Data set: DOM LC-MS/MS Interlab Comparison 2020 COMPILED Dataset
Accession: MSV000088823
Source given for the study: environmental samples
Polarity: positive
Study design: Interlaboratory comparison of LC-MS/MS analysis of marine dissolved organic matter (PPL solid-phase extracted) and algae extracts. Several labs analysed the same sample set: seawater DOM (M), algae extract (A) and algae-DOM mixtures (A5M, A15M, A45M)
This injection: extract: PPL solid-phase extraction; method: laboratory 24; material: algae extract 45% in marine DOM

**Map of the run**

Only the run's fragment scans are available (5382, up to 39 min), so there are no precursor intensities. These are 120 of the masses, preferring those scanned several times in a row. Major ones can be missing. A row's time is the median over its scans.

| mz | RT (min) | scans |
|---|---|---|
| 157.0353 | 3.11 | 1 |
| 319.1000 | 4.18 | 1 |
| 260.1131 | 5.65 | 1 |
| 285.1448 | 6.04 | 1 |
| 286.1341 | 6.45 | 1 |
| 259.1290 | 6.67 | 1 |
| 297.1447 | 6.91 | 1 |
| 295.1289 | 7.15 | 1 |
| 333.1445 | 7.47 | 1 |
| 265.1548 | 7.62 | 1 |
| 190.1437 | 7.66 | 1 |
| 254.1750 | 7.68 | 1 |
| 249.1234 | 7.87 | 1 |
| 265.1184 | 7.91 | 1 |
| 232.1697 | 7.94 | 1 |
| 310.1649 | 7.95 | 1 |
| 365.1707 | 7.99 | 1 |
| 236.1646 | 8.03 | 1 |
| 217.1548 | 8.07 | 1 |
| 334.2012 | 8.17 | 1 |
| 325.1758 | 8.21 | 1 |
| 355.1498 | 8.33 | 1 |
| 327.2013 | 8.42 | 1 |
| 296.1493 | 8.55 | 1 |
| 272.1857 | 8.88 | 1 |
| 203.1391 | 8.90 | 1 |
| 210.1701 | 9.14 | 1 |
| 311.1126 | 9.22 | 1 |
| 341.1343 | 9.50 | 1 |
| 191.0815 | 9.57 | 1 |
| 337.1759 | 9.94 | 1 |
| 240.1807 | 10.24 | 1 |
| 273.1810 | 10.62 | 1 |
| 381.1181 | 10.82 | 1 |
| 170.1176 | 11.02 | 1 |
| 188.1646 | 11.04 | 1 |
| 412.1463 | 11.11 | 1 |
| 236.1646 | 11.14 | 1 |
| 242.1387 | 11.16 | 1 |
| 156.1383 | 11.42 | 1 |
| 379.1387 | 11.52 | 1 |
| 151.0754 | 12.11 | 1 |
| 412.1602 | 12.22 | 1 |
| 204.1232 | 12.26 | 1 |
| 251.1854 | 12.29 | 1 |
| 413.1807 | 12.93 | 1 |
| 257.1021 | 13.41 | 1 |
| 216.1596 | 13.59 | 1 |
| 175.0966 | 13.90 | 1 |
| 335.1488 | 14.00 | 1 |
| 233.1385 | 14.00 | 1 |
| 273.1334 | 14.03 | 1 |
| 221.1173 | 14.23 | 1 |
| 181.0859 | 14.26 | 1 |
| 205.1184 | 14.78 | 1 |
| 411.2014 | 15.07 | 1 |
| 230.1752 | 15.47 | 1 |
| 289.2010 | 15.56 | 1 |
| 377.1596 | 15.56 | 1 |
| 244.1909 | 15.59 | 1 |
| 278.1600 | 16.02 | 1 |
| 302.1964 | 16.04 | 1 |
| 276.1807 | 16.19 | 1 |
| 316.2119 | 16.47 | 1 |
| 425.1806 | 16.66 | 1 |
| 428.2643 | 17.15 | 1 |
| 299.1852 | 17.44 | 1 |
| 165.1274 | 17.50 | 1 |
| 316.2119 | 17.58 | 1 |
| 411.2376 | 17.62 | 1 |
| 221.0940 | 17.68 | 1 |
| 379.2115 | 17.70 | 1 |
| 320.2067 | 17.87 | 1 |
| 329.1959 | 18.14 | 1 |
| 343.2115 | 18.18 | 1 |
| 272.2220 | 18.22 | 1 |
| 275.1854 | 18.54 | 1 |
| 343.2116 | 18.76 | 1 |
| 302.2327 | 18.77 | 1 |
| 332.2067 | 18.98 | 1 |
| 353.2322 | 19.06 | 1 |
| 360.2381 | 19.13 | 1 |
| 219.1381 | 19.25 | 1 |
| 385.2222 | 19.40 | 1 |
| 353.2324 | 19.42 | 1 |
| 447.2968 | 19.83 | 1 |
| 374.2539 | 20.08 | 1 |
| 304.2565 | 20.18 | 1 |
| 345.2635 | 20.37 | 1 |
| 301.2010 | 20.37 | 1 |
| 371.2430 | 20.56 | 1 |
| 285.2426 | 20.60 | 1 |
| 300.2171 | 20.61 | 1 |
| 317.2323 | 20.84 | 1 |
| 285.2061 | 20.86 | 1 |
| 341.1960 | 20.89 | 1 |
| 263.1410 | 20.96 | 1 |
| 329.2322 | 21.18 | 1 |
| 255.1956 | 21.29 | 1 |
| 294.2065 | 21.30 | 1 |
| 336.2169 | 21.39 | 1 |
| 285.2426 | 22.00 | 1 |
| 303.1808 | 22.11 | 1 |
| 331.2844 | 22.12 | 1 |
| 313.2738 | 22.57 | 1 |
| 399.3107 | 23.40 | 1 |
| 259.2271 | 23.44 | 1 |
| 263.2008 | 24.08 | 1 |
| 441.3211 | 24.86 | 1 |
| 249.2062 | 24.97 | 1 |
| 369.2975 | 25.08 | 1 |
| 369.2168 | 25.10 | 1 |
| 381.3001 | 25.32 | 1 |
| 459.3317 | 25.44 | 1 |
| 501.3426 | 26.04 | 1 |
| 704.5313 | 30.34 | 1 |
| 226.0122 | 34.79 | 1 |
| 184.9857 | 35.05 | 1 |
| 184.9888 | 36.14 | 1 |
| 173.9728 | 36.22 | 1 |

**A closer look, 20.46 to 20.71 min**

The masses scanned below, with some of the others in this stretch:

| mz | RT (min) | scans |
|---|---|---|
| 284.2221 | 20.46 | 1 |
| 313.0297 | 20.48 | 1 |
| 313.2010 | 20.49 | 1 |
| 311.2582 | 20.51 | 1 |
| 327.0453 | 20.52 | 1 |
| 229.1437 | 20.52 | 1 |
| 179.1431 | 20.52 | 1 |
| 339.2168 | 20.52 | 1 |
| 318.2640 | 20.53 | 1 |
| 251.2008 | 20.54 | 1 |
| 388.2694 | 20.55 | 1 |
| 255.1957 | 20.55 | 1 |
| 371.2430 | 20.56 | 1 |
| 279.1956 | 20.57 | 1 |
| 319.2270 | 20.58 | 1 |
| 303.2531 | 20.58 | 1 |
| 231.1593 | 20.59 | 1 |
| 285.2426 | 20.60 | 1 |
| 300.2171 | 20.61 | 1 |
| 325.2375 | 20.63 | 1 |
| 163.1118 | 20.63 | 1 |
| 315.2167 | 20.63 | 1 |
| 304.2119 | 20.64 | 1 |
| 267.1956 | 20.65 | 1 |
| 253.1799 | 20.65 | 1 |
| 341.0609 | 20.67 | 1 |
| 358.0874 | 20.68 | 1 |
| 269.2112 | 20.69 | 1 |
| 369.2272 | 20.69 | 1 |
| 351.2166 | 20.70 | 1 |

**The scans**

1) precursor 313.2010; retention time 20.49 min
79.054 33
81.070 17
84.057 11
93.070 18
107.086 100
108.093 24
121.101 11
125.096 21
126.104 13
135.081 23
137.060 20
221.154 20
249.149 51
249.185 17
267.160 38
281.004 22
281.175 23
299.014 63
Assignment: Likely formula C17H28O5 ([M+H]+, ion C17H29O5+).
Fragment ions:
- 79.054 C6H7+
- 81.070 C6H9+
- 93.070 C7H9+
- 107.086 C8H11+
- 121.101 C9H13+ (loss of C8H16O5)
- 125.096 C8H13O+ (loss of C9H16O4)
- 135.081 C9H11O+ (loss of C8H18O4)
- 137.060 C8H9O2+ (loss of C9H20O3)
- 221.154 C14H21O2+ (loss of C3H8O3)
- 249.149 C15H21O3+
- 249.185 C16H25O2+ (loss of CH2O2 + H2O)
- 267.160 C15H23O4+ (loss of C2H6O)
- 281.175 C16H25O4+ (loss of CH4O)

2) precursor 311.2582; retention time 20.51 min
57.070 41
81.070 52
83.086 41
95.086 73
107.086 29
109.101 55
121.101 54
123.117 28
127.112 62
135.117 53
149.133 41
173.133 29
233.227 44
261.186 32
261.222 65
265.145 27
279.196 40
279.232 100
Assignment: Likely formula C19H34O3 ([M+H]+, ion C19H35O3+).
Fragment ions:
- 57.070 C4H9+
- 81.070 C6H9+
- 83.086 C6H11+
- 95.086 C7H11+
- 107.086 C8H11+
- 109.101 C8H13+
- 121.101 C9H13+ (loss of C10H22O3)
- 123.117 C9H15+ (loss of C10H20O3)
- 127.112 C8H15O+ (loss of C11H20O2)
- 135.117 C10H15+ (loss of C9H20O3)
- 149.133 C11H17+ (loss of C8H18O3)
- 233.227 C17H29+ (loss of C2H6O3)
- 261.222 C18H29O+
- 279.232 C18H31O2+ (loss of CH4O)

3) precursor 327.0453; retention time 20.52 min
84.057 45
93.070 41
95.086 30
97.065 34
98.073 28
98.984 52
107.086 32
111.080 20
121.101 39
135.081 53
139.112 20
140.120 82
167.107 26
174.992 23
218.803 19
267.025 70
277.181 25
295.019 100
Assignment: Losses from the precursor: CH4O to 295.019, C2H4O2 to 267.025. Low-mass fragments fit 121.101 C9H13+, 111.080 C7H11O+, 107.086 C8H11+, 97.065 C6H9O+, 95.086 C7H11+, 93.070 C7H9+. Ranked ion formulas (unconfirmed): C15H16ClO4S+, score 0.19.

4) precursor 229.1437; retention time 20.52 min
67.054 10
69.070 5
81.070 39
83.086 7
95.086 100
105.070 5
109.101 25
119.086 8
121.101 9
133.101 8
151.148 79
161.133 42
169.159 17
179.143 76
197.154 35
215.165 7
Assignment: Likely formula C12H20O4 ([M+H]+, ion C12H21O4+).
Fragment ions:
- 67.054 C5H7+ (loss of C7H14O4)
- 69.070 C5H9+ (loss of C7H12O4)
- 81.070 C6H9+ (loss of C6H12O4)
- 83.086 C6H11+ (loss of C6H10O4)
- 95.086 C7H11+ (loss of C5H10O4)
- 105.070 C8H9+
- 109.101 C8H13+ (loss of C4H8O4)
- 119.086 C9H11+
- 121.101 C9H13+ (loss of C3H8O4)
- 133.101 C10H13+
- 151.148 C11H19+ (loss of CH2O4)

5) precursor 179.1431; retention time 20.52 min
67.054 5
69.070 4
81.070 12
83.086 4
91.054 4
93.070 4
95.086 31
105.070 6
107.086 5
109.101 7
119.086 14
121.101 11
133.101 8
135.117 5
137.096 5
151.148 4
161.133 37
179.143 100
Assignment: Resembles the [M+H-2H2O]+ spectrum of 10-Hydroxydecanoic acid (O=C(O)CCCCCCCCCO, m/z 153.1274); the precursor differs by +C2H2. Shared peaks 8, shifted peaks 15. Ion formula C12H19O+. Reads as C2H2 more (two carbons and a double bond). The link is tentative.
Fragment ions:
- 67.054 C5H7+ (loss of C7H12O)
- 69.070 C5H9+ (loss of C7H10O)
- 81.070 C6H9+ (loss of C6H10O)
- 83.086 C6H11+ (loss of C6H8O)
- 91.054 C7H7+ (loss of C5H12O)
- 93.070 C7H9+ (loss of C5H10O)
- 95.086 C7H11+ (loss of C5H8O)
- 105.070 C8H9+ (loss of C4H10O)
- 107.086 C8H11+ (loss of C4H8O)
- 109.101 C8H13+ (loss of C4H6O)
- 119.086 C9H11+ (loss of C3H8O)
- 121.101 C9H13+ (loss of C3H6O)
- 133.101 C10H13+ (loss of C2H6O)
- 135.117 C10H15+ (loss of C2H4O)
- 137.096 C9H13O+ (loss of C3H6)
- 161.133 C12H17+ (loss of H2O)
- 179.143 C12H19O+ precursor

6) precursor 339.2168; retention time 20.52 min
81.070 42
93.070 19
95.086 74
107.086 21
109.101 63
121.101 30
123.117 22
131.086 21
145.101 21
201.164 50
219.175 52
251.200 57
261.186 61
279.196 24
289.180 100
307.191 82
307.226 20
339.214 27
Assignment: Composition C19H31O5+; not identified further.
Fragment ions:
- 81.070 C6H9+
- 93.070 C7H9+
- 95.086 C7H11+
- 107.086 C8H11+
- 109.101 C8H13+
- 121.101 C9H13+
- 123.117 C9H15+
- 131.086 C10H11+
- 145.101 C11H13+ (loss of C8H18O5)
- 201.164 C15H21+ (loss of C4H10O5)
- 219.175 C15H23O+ (loss of C4H8O4)
- 251.200 C16H27O2+ (loss of C3H4O3)
- 261.186 C17H25O2+ (loss of C2H6O3)
- 279.196 C17H27O3+ (loss of C2H4O2)
- 289.180 C18H25O3+
- 307.191 C18H27O4+ (loss of CH4O)
- 339.214 C19H31O5+ precursor

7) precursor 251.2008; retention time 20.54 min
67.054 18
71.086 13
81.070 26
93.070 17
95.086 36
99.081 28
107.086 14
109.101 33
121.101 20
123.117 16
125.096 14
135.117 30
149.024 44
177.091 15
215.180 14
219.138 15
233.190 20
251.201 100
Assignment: Composition C16H27O2+; not identified further.
Fragment ions:
- 67.054 C5H7+ (loss of C11H20O2)
- 71.086 C5H11+ (loss of C11H16O2)
- 81.070 C6H9+ (loss of C10H18O2)
- 93.070 C7H9+ (loss of C9H18O2)
- 95.086 C7H11+ (loss of C9H16O2)
- 99.081 C6H11O+ (loss of C10H16O)
- 107.086 C8H11+ (loss of C8H16O2)
- 109.101 C8H13+ (loss of C8H14O2)
- 121.101 C9H13+ (loss of C7H14O2)
- 123.117 C9H15+ (loss of C7H12O2)
- 125.096 C8H13O+ (loss of C8H14O)
- 135.117 C10H15+ (loss of C6H12O2)
- 215.180 C16H23+ (loss of 2 H2O)
- 233.190 C16H25O+ (loss of H2O)
- 251.201 C16H27O2+ precursor

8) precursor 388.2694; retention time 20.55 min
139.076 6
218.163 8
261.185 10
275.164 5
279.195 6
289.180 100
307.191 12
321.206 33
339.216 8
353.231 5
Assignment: Likely formula C20H34O6 ([M+NH4]+, ion C20H38NO6+).
Fragment ions:
- 139.076 C8H11O2+
- 261.185 C17H25O2+
- 275.164 C17H23O3+
- 279.195 C17H27O3+
- 289.180 C18H25O3+
- 307.191 C18H27O4+
- 321.206 C19H29O4+
- 339.216 C19H31O5+

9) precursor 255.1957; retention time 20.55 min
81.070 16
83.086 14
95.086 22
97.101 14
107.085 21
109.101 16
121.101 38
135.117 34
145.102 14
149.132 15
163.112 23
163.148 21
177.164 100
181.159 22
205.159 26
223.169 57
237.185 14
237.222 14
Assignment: Composition C15H27O3+; not identified further.
Fragment ions:
- 81.070 C6H9+ (loss of C9H18O3)
- 83.086 C6H11+ (loss of C9H16O3)
- 95.086 C7H11+ (loss of C8H16O3)
- 97.101 C7H13+ (loss of C8H14O3)
- 107.085 C8H11+ (loss of C7H16O3)
- 109.101 C8H13+ (loss of C7H14O3)
- 121.101 C9H13+ (loss of C6H14O3)
- 135.117 C10H15+ (loss of C5H12O3)
- 149.132 C11H17+ (loss of C4H10O3)
- 163.148 C12H19+ (loss of C3H8O3)
- 177.164 C13H21+ (loss of C2H6O3)
- 181.159 C12H21O+ (loss of C3H6O2)
- 205.159 C14H21O+
- 223.169 C14H23O2+ (loss of CH4O)
- 237.185 C15H25O2+ (loss of H2O)

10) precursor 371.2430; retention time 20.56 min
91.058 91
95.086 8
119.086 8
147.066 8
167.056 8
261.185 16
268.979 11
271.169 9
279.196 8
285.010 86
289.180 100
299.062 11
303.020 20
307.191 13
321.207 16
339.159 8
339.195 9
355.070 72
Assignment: Likely siloxane background ion.

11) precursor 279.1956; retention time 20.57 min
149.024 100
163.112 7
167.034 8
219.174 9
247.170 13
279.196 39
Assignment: Composition C17H27O3+; not identified further.

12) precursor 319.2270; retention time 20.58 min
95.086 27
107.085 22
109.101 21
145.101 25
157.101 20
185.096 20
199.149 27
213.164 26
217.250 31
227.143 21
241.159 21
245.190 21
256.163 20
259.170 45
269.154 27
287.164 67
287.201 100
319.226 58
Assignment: Composition C20H31O3+; not identified further.
Fragment ions:
- 95.086 C7H11+
- 107.085 C8H11+
- 109.101 C8H13+
- 145.101 C11H13+ (loss of C9H18O3)
- 157.101 C12H13+ (loss of C8H18O3)
- 199.149 C15H19+ (loss of C5H12O3)
- 213.164 C16H21+ (loss of C4H10O3)
- 241.159 C17H21O+
- 245.190 C17H25O+ (loss of C3H6O2)
- 259.170 C17H23O2+ (loss of C3H8O)
- 287.201 C19H27O2+ (loss of CH4O)
- 319.226 C20H31O3+ precursor

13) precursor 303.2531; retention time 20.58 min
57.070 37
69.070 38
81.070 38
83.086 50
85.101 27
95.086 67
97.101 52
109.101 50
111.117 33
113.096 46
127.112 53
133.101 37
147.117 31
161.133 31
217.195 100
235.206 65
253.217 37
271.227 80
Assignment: Likely formula C17H34O4 ([M+H]+, ion C17H35O4+). Class: Fatty Acyls.
Structure candidates for C17H34O4 [M+H]+, most likely first:
- 0.28 methyl 10,16-dihydroxyhexadecanoate, COC(=O)CCCCCCCCC(O)CCCCCCO
- 0.14 methyl 9,16-dihydroxyhexadecanoate, COC(=O)CCCCCCCC(O)CCCCCCCO
- 0.04 methyl 7,16-dihydroxyhexadecanoate, COC(=O)CCCCCC(O)CCCCCCCCCO
- 0.03 methyl 8,16-dihydroxyhexadecanoate, COC(=O)CCCCCCC(O)CCCCCCCCO
- 0.51 none of these
Fragment ions:
- 57.070 C4H9+
- 69.070 C5H9+
- 81.070 C6H9+
- 83.086 C6H11+
- 85.101 C6H13+
- 95.086 C7H11+
- 97.101 C7H13+
- 109.101 C8H13+
- 111.117 C8H15+ (loss of C9H20O4)
- 113.096 C7H13O+ (loss of C10H22O3)
- 127.112 C8H15O+ (loss of C9H20O3)
- 133.101 C10H13+
- 147.117 C11H15+
- 161.133 C12H17+
- 217.195 C16H25+
- 235.206 C16H27O+
- 253.217 C16H29O2+
- 271.227 C16H31O3+ (loss of CH4O)

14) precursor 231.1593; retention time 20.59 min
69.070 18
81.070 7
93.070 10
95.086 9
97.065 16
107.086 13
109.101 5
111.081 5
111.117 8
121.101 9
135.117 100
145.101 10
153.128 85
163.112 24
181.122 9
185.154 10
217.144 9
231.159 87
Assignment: Composition C12H23O4+; not identified further.
Fragment ions:
- 69.070 C5H9+ (loss of C7H14O4)
- 81.070 C6H9+ (loss of C6H14O4)
- 93.070 C7H9+
- 95.086 C7H11+ (loss of C5H12O4)
- 97.065 C6H9O+ (loss of C6H14O3)
- 107.086 C8H11+
- 109.101 C8H13+ (loss of C4H10O4)
- 111.081 C7H11O+ (loss of C5H12O3)
- 111.117 C8H15+ (loss of C4H8O4)
- 121.101 C9H13+
- 135.117 C10H15+
- 145.101 C11H13+
- 153.128 C10H17O+ (loss of C2H6O3)
- 163.112 C11H15O+
- 181.122 C11H17O2+
- 185.154 C11H21O2+ (loss of CH2O2)
- 217.144 C11H21O4+ (loss of CH2)
- 231.159 C12H23O4+ precursor

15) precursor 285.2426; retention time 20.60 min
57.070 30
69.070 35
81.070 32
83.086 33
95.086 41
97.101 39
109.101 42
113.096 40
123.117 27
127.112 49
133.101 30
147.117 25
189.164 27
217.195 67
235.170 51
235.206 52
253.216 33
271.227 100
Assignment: Elutes with scan 13, and the two masses fit one molecule, C17H34O4, as [M+H]+ there and [M+H-H2O]+ here. So this ion is probably C17H33O3+.
Fragment ions:
- 57.070 C4H9+
- 69.070 C5H9+
- 81.070 C6H9+
- 83.086 C6H11+
- 95.086 C7H11+ (loss of C10H22O3)
- 97.101 C7H13+ (loss of C10H20O3)
- 109.101 C8H13+ (loss of C9H20O3)
- 113.096 C7H13O+ (loss of C10H20O2)
- 123.117 C9H15+ (loss of C8H18O3)
- 127.112 C8H15O+ (loss of C9H18O2)
- 133.101 C10H13+
- 147.117 C11H15+
- 189.164 C14H21+
- 217.195 C16H25+
- 235.206 C16H27O+
- 253.216 C16H29O2+ (loss of CH4O)
- 271.227 C16H31O3+ (loss of CH2)

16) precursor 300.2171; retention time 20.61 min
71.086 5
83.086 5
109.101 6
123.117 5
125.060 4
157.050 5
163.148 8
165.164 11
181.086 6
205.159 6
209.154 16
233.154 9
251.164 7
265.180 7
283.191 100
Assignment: Composition C16H30NO4+; not identified further.
Fragment ions:
- 71.086 C5H11+
- 83.086 C6H11+
- 109.101 C8H13+ (loss of C8H17NO4)
- 123.117 C9H15+ (loss of C7H15NO4)
- 125.060 C7H9O2+ (loss of C9H21NO2)
- 157.050 C7H9O4+ (loss of C9H21N)
- 163.148 C12H19+ (loss of C4H11NO4)
- 165.164 C12H21+ (loss of C4H9NO4)
- 205.159 C14H21O+
- 209.154 C13H21O2+ (loss of C3H9NO2)
- 233.154 C15H21O2+
- 251.164 C15H23O3+
- 265.180 C16H25O3+ (loss of H2O + NH3)
- 283.191 C16H27O4+ (loss of NH3)

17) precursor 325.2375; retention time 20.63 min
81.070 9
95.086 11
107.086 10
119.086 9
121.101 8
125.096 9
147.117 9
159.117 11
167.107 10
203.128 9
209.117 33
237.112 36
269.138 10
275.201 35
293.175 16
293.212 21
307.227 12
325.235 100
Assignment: Losses from the precursor: H2O to 307.227, CH4O to 293.212. Low-mass fragments fit 167.107 C10H15O2+, 147.117 C11H15+, 125.096 C8H13O+, 121.101 C9H13+, 119.086 C9H11+, 107.086 C8H11+, 95.086 C7H11+, 81.070 C6H9+.

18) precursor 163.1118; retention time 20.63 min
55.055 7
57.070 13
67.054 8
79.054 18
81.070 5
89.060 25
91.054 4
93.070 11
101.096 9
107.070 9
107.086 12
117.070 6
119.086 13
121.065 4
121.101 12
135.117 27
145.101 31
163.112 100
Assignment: Composition C11H15O+; not identified further. May be an in-source fragment.
Fragment ions:
- 55.055 C4H7+ (loss of C7H8O)
- 57.070 C4H9+ (loss of C7H6O)
- 67.054 C5H7+ (loss of C6H8O)
- 79.054 C6H7+ (loss of C5H8O)
- 81.070 C6H9+ (loss of C5H6O)
- 91.054 C7H7+ (loss of C4H8O)
- 93.070 C7H9+ (loss of C4H6O)
- 107.086 C8H11+ (loss of C3H4O)
- 117.070 C9H9+ (loss of C2H6O)
- 119.086 C9H11+ (loss of C2H4O)
- 121.065 C8H9O+ (loss of C3H6)
- 121.101 C9H13+ (loss of C2H2O)
- 135.117 C10H15+ (loss of CO)
- 145.101 C11H13+ (loss of H2O)
- 163.112 C11H15O+ precursor

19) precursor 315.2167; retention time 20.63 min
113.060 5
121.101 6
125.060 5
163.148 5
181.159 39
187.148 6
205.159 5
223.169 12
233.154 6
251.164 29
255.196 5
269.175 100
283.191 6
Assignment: Likely formula C17H30O5 ([M+H]+, ion C17H31O5+).
Fragment ions:
- 113.060 C6H9O2+
- 121.101 C9H13+ (loss of C8H18O5)
- 125.060 C7H9O2+ (loss of C10H22O3)
- 163.148 C12H19+ (loss of C5H12O5)
- 181.159 C12H21O+ (loss of C5H10O4)
- 187.148 C14H19+
- 205.159 C14H21O+
- 223.169 C14H23O2+ (loss of C3H8O3)
- 233.154 C15H21O2+
- 251.164 C15H23O3+
- 255.196 C15H27O3+ (loss of C2H4O2)
- 269.175 C15H25O4+ (loss of C2H6O)
- 283.191 C16H27O4+ (loss of CH4O)

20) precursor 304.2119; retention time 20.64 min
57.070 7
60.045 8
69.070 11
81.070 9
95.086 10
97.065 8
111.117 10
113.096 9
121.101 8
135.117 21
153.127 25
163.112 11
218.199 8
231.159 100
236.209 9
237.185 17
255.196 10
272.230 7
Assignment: Best ion formula, uncertain: C15H30NO5+. The call may need more than this one scan.
Fragment ions:
- 57.070 C4H9+
- 69.070 C5H9+
- 81.070 C6H9+
- 95.086 C7H11+
- 97.065 C6H9O+
- 111.117 C8H15+ (loss of C7H15NO5)
- 113.096 C7H13O+ (loss of C8H17NO4)
- 121.101 C9H13+
- 135.117 C10H15+
- 153.127 C10H17O+ (loss of C5H13NO4)
- 163.112 C11H15O+
- 231.159 C12H23O4+ (loss of C3H7NO)

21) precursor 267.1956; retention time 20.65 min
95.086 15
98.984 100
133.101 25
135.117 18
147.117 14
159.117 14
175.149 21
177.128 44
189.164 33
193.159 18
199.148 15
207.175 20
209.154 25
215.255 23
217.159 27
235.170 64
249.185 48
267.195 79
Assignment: Composition C16H27O3+; not identified further.
Fragment ions:
- 95.086 C7H11+ (loss of C9H16O3)
- 133.101 C10H13+ (loss of C6H14O3)
- 135.117 C10H15+ (loss of C6H12O3)
- 147.117 C11H15+ (loss of C5H12O3)
- 175.149 C13H19+ (loss of C3H8O3)
- 177.128 C12H17O+ (loss of C4H10O2)
- 189.164 C14H21+ (loss of C2H6O3)
- 193.159 C13H21O+ (loss of C3H6O2)
- 199.148 C15H19+
- 207.175 C14H23O+ (loss of C2H4O2)
- 209.154 C13H21O2+ (loss of C3H6O)
- 217.159 C15H21O+
- 235.170 C15H23O2+ (loss of CH4O)
- 249.185 C16H25O2+ (loss of H2O)
- 267.195 C16H27O3+ precursor

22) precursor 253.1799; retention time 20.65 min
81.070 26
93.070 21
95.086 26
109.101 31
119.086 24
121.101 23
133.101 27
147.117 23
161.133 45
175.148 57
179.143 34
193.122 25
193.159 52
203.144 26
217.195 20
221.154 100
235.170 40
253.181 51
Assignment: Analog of Methyl jasmonate (CCC=CCC1C(=O)CCC1CC(=O)OC); mass difference +28.0313, +C2H4. (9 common, 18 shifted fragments) That gives C15H24O3 ([M+H]+). The scaffold is a hypothesis.
Fragment ions:
- 81.070 C6H9+ (loss of C9H16O3)
- 93.070 C7H9+ (loss of C8H16O3)
- 95.086 C7H11+ (loss of C8H14O3)
- 109.101 C8H13+ (loss of C7H12O3)
- 119.086 C9H11+ (loss of C6H14O3)
- 121.101 C9H13+ (loss of C6H12O3)
- 133.101 C10H13+ (loss of C5H12O3)
- 147.117 C11H15+ (loss of C4H10O3)
- 161.133 C12H17+ (loss of C3H8O3)
- 175.148 C13H19+ (loss of C2H6O3)
- 179.143 C12H19O+ (loss of C3H6O2)
- 193.122 C12H17O2+ (loss of C3H8O)
- 193.159 C13H21O+ (loss of C2H4O2)
- 203.144 C14H19O+
- 221.154 C14H21O2+ (loss of CH4O)
- 235.170 C15H23O2+ (loss of H2O)
- 253.181 C15H25O3+ precursor

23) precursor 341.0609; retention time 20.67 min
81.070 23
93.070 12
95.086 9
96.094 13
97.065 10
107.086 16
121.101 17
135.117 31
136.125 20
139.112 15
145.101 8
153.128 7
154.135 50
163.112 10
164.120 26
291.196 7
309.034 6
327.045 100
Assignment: Low-mass fragments fit 139.112 C9H15O+, 135.117 C10H15+, 121.101 C9H13+, 107.086 C8H11+, 97.065 C6H9O+, 95.086 C7H11+, 93.070 C7H9+, 81.070 C6H9+. Ranked ion formulas (unconfirmed): C13H18BrN4O2+, score 0.31.

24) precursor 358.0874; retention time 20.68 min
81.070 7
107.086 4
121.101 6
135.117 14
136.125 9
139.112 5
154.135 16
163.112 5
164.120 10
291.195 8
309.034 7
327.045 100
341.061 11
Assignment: Losses from the precursor: NH3 to 341.061, CH5N to 327.045. Low-mass fragments fit 135.117 C10H15+, 121.101 C9H13+, 81.070 C6H9+.

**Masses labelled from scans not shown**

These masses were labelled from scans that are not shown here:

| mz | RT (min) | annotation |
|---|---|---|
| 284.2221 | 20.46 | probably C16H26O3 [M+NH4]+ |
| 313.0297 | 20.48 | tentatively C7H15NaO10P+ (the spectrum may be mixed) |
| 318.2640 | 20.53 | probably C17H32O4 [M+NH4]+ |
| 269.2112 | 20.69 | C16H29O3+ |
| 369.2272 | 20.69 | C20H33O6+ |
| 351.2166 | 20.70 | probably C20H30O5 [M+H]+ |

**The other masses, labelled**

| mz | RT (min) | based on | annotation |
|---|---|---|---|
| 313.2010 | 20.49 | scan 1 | probably C17H28O5 [M+H]+ |
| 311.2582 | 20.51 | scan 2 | probably C19H34O3 [M+H]+ |
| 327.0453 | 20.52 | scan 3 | unknown |
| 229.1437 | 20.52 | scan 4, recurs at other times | probably C12H20O4 [M+H]+ (perhaps background, or a peak's tail) |
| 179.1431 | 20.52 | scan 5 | C12H19O+ |
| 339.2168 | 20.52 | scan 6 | C19H31O5+ |
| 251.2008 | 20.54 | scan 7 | C16H27O2+ |
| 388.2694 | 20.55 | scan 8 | probably C20H34O6 [M+NH4]+ |
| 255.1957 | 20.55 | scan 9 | C15H27O3+ |
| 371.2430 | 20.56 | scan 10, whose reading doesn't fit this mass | unknown |
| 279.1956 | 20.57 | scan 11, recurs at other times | probably C17H27O3+ (perhaps background, or a peak's tail) |
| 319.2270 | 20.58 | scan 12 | C20H31O3+ |
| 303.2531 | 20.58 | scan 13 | probably C17H34O4 [M+H]+ |
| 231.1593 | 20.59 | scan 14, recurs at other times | C12H23O4+ (perhaps background, or a peak's tail) |
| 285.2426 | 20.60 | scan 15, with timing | probably [M+H-H2O]+ of the molecule that gives 303.2531 (C17H34O4) |
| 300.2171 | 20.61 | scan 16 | C16H30NO4+ |
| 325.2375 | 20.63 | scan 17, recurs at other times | unknown (perhaps background, or a peak's tail) |
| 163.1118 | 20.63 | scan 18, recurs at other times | C11H15O+ (perhaps background, or a peak's tail) |
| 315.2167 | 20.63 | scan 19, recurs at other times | probably C17H30O5 [M+H]+ (perhaps background, or a peak's tail) |
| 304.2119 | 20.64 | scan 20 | tentatively C15H30NO5+ |
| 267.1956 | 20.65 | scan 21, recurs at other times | C16H27O3+ (perhaps background, or a peak's tail) |
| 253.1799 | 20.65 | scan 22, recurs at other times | probably C15H24O3 [M+H]+ (perhaps background, or a peak's tail) |
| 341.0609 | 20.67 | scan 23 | unknown |
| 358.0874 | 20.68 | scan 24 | unknown |

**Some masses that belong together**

- At 20.58 min, 2 masses probably come from one molecule, C17H34O4: 303.2531 [M+H]+ and 285.2426 [M+H-H2O]+.